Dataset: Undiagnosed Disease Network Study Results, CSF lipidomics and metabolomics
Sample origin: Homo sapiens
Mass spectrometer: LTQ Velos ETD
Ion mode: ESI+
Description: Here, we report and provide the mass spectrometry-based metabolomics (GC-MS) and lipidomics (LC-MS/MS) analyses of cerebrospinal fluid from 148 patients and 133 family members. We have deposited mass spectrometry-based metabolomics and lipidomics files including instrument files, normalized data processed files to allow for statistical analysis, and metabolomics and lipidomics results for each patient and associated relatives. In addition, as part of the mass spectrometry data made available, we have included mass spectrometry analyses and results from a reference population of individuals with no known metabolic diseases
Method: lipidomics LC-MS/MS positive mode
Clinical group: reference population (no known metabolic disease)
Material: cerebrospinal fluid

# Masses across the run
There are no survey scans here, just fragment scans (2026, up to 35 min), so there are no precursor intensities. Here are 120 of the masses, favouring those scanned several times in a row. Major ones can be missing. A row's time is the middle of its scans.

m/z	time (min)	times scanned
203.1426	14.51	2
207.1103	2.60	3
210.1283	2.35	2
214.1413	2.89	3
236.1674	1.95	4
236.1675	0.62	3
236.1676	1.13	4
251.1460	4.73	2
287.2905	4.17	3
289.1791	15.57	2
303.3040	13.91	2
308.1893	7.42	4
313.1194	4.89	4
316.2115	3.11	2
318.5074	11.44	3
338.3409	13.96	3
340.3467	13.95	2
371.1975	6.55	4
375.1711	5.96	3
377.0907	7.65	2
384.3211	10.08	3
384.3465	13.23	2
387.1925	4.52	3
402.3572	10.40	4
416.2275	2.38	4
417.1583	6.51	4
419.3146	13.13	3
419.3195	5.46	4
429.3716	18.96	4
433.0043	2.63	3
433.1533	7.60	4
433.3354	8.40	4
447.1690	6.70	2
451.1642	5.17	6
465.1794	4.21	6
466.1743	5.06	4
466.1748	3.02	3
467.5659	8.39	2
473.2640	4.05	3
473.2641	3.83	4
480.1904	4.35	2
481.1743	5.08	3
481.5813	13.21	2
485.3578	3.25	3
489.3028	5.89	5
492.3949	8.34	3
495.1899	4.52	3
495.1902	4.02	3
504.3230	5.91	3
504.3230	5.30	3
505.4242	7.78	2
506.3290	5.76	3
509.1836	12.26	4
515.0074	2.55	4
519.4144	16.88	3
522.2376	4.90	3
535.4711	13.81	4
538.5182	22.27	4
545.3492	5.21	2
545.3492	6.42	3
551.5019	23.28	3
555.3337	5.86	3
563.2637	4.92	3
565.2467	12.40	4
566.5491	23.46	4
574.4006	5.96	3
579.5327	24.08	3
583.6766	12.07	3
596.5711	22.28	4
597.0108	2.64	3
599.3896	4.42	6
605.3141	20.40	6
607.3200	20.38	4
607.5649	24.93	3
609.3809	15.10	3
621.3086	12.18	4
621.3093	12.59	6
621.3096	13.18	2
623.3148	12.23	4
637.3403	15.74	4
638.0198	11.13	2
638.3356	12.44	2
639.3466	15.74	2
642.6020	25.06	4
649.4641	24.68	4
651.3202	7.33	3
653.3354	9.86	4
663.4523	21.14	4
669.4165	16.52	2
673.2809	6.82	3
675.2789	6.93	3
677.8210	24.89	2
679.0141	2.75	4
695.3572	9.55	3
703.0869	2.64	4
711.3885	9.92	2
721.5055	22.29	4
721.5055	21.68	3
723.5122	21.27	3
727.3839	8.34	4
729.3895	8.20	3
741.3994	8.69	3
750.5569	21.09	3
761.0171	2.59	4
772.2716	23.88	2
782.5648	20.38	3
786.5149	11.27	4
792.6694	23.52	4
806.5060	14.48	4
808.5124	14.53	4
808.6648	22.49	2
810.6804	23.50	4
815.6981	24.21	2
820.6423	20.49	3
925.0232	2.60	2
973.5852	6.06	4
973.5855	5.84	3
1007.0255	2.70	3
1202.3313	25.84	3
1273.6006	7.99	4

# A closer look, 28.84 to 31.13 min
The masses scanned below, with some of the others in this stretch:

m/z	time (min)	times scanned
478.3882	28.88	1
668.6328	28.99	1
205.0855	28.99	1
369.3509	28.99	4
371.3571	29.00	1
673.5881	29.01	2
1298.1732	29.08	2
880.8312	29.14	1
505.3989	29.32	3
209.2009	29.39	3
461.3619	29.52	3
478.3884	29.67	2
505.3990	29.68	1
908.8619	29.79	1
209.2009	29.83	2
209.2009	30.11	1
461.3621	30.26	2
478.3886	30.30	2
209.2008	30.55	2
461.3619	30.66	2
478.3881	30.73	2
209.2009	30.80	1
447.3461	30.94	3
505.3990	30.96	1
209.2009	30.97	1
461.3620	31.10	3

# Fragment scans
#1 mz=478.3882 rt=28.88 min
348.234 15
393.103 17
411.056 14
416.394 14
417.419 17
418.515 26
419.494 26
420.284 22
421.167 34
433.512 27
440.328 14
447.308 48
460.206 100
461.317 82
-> Ion formula probably C29H52NO4+. This scan alone may not settle the call. Much of the strong signal is not assigned to this ion.

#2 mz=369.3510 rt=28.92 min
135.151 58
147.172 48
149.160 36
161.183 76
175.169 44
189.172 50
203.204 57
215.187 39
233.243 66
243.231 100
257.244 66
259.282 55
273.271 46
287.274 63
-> Composition C27H45+; not identified further. This scan alone may not settle the call. Much of the strong signal is not assigned to this ion.

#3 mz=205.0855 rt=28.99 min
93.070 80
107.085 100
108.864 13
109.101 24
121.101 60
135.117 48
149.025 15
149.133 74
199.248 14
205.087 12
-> Composition C12H13O3+; not identified further.
Peak formulas, by exact mass:
  m/z 93.070 C7H9+
  m/z 107.085 C8H11+ loss of C4H2O3
  m/z 121.101 C9H13+ loss of C3O3
  m/z 149.025 C8H5O3+ loss of C4H8
  m/z 205.087 precursor

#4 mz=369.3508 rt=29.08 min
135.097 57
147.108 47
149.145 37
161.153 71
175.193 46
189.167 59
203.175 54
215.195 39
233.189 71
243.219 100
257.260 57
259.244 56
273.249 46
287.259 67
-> Composition C27H45+; not identified further. This scan alone may not settle the call. Much of the strong signal is not assigned to this ion.

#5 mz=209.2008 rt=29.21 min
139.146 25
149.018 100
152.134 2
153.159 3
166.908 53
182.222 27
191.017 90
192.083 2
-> Composition C13H25N2+; not identified further. This scan alone may not settle the call. Much of the strong signal is not assigned to this ion.

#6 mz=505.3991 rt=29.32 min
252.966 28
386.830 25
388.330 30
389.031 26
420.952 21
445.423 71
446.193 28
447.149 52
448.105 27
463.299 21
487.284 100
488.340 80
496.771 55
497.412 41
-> Ion formula probably C30H53N2O4+. This scan alone may not settle the call. Much of the strong signal is not assigned to this ion.

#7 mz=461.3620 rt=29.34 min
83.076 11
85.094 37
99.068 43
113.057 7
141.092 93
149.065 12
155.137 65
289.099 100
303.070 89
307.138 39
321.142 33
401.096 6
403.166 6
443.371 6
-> Ion formula probably C29H49O4+. This scan alone may not settle the call. Much of the strong signal is not assigned to this ion.

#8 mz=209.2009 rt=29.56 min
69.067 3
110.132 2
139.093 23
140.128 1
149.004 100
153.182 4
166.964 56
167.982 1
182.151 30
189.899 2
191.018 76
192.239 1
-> Composition C13H25N2+; not identified further. This scan alone may not settle the call. Much of the strong signal is not assigned to this ion.

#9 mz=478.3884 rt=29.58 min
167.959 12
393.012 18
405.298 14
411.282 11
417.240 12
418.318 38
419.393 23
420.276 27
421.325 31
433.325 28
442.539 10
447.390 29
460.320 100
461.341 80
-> Ion formula probably C29H52NO4+. This scan alone may not settle the call. Much of the strong signal is not assigned to this ion.

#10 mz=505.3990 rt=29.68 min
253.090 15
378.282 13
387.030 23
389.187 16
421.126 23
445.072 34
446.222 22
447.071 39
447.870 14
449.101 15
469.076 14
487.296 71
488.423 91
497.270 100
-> Ion formula probably C30H53N2O4+. This scan alone may not settle the call. Much of the strong signal is not assigned to this ion.

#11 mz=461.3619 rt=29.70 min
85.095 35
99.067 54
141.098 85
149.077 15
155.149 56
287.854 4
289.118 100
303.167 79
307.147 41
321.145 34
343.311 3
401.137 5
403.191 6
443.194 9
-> Ion formula probably C29H49O4+. This scan alone may not settle the call. Much of the strong signal is not assigned to this ion.

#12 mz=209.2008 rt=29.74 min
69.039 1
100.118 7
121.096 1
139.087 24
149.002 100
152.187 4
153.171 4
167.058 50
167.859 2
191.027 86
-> Composition C13H25N2+; not identified further. This scan alone may not settle the call. Much of the strong signal is not assigned to this ion.

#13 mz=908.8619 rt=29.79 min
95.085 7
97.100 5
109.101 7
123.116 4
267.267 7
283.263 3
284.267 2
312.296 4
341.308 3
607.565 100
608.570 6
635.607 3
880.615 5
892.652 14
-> Lipid: TG 54:0 (C57H110O6, [M+NH4]+).
Peak formulas, by exact mass:
  m/z 95.085 C7H11+
  m/z 97.100 C7H13+
  m/z 109.101 C8H13+
  m/z 123.116 C9H15+
  m/z 267.267 C18H35O+
  m/z 607.565 C39H75O4+

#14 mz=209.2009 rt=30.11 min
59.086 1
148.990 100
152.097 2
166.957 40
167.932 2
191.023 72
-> Reads as siloxane background ion. This scan alone may not settle the call.

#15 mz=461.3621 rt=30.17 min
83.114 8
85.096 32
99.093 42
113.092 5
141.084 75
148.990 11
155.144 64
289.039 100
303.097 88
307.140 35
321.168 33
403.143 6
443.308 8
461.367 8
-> Ion formula probably C29H49O4+. Another ion of the same compound would help confirm this. Much of the strong signal is not assigned to this ion.

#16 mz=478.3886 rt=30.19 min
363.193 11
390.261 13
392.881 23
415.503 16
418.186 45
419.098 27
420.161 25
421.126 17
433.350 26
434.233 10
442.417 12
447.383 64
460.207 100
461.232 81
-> Ion formula probably C29H52NO4+. This scan alone may not settle the call. Much of the strong signal is not assigned to this ion.

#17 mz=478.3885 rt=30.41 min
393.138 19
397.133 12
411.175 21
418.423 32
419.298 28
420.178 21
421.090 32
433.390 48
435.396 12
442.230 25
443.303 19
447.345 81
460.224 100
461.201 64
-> Ion formula probably C29H52NO4+. This scan alone may not settle the call. Much of the strong signal is not assigned to this ion.

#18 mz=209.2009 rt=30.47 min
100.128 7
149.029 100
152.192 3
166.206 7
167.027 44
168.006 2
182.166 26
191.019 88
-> Composition C13H25N2+; not identified further. This scan alone may not settle the call. Much of the strong signal is not assigned to this ion.

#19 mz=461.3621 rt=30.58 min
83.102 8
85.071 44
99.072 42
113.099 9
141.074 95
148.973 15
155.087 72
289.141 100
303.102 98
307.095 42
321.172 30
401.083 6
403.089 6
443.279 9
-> Ion formula probably C29H49O4+. Another ion of the same compound would help confirm this. Much of the strong signal is not assigned to this ion.

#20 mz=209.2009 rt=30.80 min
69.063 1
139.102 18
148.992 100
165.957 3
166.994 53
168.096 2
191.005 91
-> Composition C13H25N2+; not identified further. This scan alone may not settle the call. Much of the strong signal is not assigned to this ion.

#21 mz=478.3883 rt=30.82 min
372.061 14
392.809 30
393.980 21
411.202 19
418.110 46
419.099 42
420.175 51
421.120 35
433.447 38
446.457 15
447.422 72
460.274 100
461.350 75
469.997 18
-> Ion formula probably C29H52NO4+. This scan alone may not settle the call. Much of the strong signal is not assigned to this ion.

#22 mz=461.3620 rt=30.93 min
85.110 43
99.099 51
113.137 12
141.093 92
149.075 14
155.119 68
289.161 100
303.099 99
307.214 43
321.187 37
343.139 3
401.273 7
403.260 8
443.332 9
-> Ion formula probably C29H49O4+. Another ion of the same compound would help confirm this. Much of the strong signal is not assigned to this ion.

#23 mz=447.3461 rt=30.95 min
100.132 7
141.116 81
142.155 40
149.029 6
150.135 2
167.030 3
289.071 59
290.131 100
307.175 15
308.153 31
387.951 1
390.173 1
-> Ion formula probably C28H47O4+. This scan alone may not settle the call. Much of the strong signal is not assigned to this ion.

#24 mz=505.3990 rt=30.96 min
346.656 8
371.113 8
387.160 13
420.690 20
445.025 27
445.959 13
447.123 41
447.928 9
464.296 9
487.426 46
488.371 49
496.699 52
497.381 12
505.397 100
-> Ion formula probably C30H53N2O4+. This scan alone may not settle the call. Much of the strong signal is not assigned to this ion.

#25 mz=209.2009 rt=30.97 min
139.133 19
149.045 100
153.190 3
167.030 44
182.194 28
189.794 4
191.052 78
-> Composition C13H25N2+; not identified further. This scan alone may not settle the call. Much of the strong signal is not assigned to this ion.

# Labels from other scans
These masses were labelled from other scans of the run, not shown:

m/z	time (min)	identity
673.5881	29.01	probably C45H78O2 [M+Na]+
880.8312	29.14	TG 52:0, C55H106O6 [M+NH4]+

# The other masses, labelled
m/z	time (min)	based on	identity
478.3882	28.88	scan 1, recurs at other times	tentatively C29H52NO4+ (the spectrum may be mixed) (perhaps background, or a peak's tail)
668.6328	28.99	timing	probably [M+NH4]+ of the molecule that gives 673.5881 (C45H78O2)
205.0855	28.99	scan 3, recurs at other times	C12H13O3+ (perhaps background, or a peak's tail)
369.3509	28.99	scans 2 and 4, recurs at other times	probably C27H45+ (the spectrum may be mixed) (perhaps background, or a peak's tail)
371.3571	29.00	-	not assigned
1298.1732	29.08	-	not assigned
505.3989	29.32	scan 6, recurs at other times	tentatively C30H53N2O4+ (the spectrum may be mixed) (perhaps background, or a peak's tail)
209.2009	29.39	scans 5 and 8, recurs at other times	probably C13H25N2+ (the spectrum may be mixed) (perhaps background, or a peak's tail)
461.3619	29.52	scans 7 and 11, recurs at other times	tentatively C29H49O4+ (the spectrum may be mixed) (perhaps background, or a peak's tail)
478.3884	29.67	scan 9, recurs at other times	tentatively C29H52NO4+ (the spectrum may be mixed) (perhaps background, or a peak's tail)
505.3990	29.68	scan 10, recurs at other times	tentatively C30H53N2O4+ (the spectrum may be mixed) (perhaps background, or a peak's tail)
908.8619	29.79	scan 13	TG 54:0, C57H110O6 [M+NH4]+
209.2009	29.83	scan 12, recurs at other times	probably C13H25N2+ (the spectrum may be mixed) (perhaps background, or a peak's tail)
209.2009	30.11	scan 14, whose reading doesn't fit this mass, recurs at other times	not assigned (perhaps background, or a peak's tail)
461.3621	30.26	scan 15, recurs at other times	tentatively C29H49O4+ (the spectrum may be mixed) (perhaps background, or a peak's tail)
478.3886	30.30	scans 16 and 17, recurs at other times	tentatively C29H52NO4+ (the spectrum may be mixed) (perhaps background, or a peak's tail)
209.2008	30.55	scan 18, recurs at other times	probably C13H25N2+ (the spectrum may be mixed) (perhaps background, or a peak's tail)
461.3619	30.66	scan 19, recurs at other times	tentatively C29H49O4+ (the spectrum may be mixed) (perhaps background, or a peak's tail)
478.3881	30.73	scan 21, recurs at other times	tentatively C29H52NO4+ (the spectrum may be mixed) (perhaps background, or a peak's tail)
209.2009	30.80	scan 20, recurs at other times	probably C13H25N2+ (the spectrum may be mixed) (perhaps background, or a peak's tail)
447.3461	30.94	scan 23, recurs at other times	tentatively C28H47O4+ (the spectrum may be mixed) (perhaps background, or a peak's tail)
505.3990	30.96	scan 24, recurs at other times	tentatively C30H53N2O4+ (the spectrum may be mixed) (perhaps background, or a peak's tail)
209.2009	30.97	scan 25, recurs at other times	probably C13H25N2+ (the spectrum may be mixed) (perhaps background, or a peak's tail)
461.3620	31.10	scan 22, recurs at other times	tentatively C29H49O4+ (the spectrum may be mixed) (perhaps background, or a peak's tail)

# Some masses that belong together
- At 29.01 min, 2 masses probably come from one molecule, C45H78O2: 673.5881 [M+Na]+ and 668.6328 [M+NH4]+.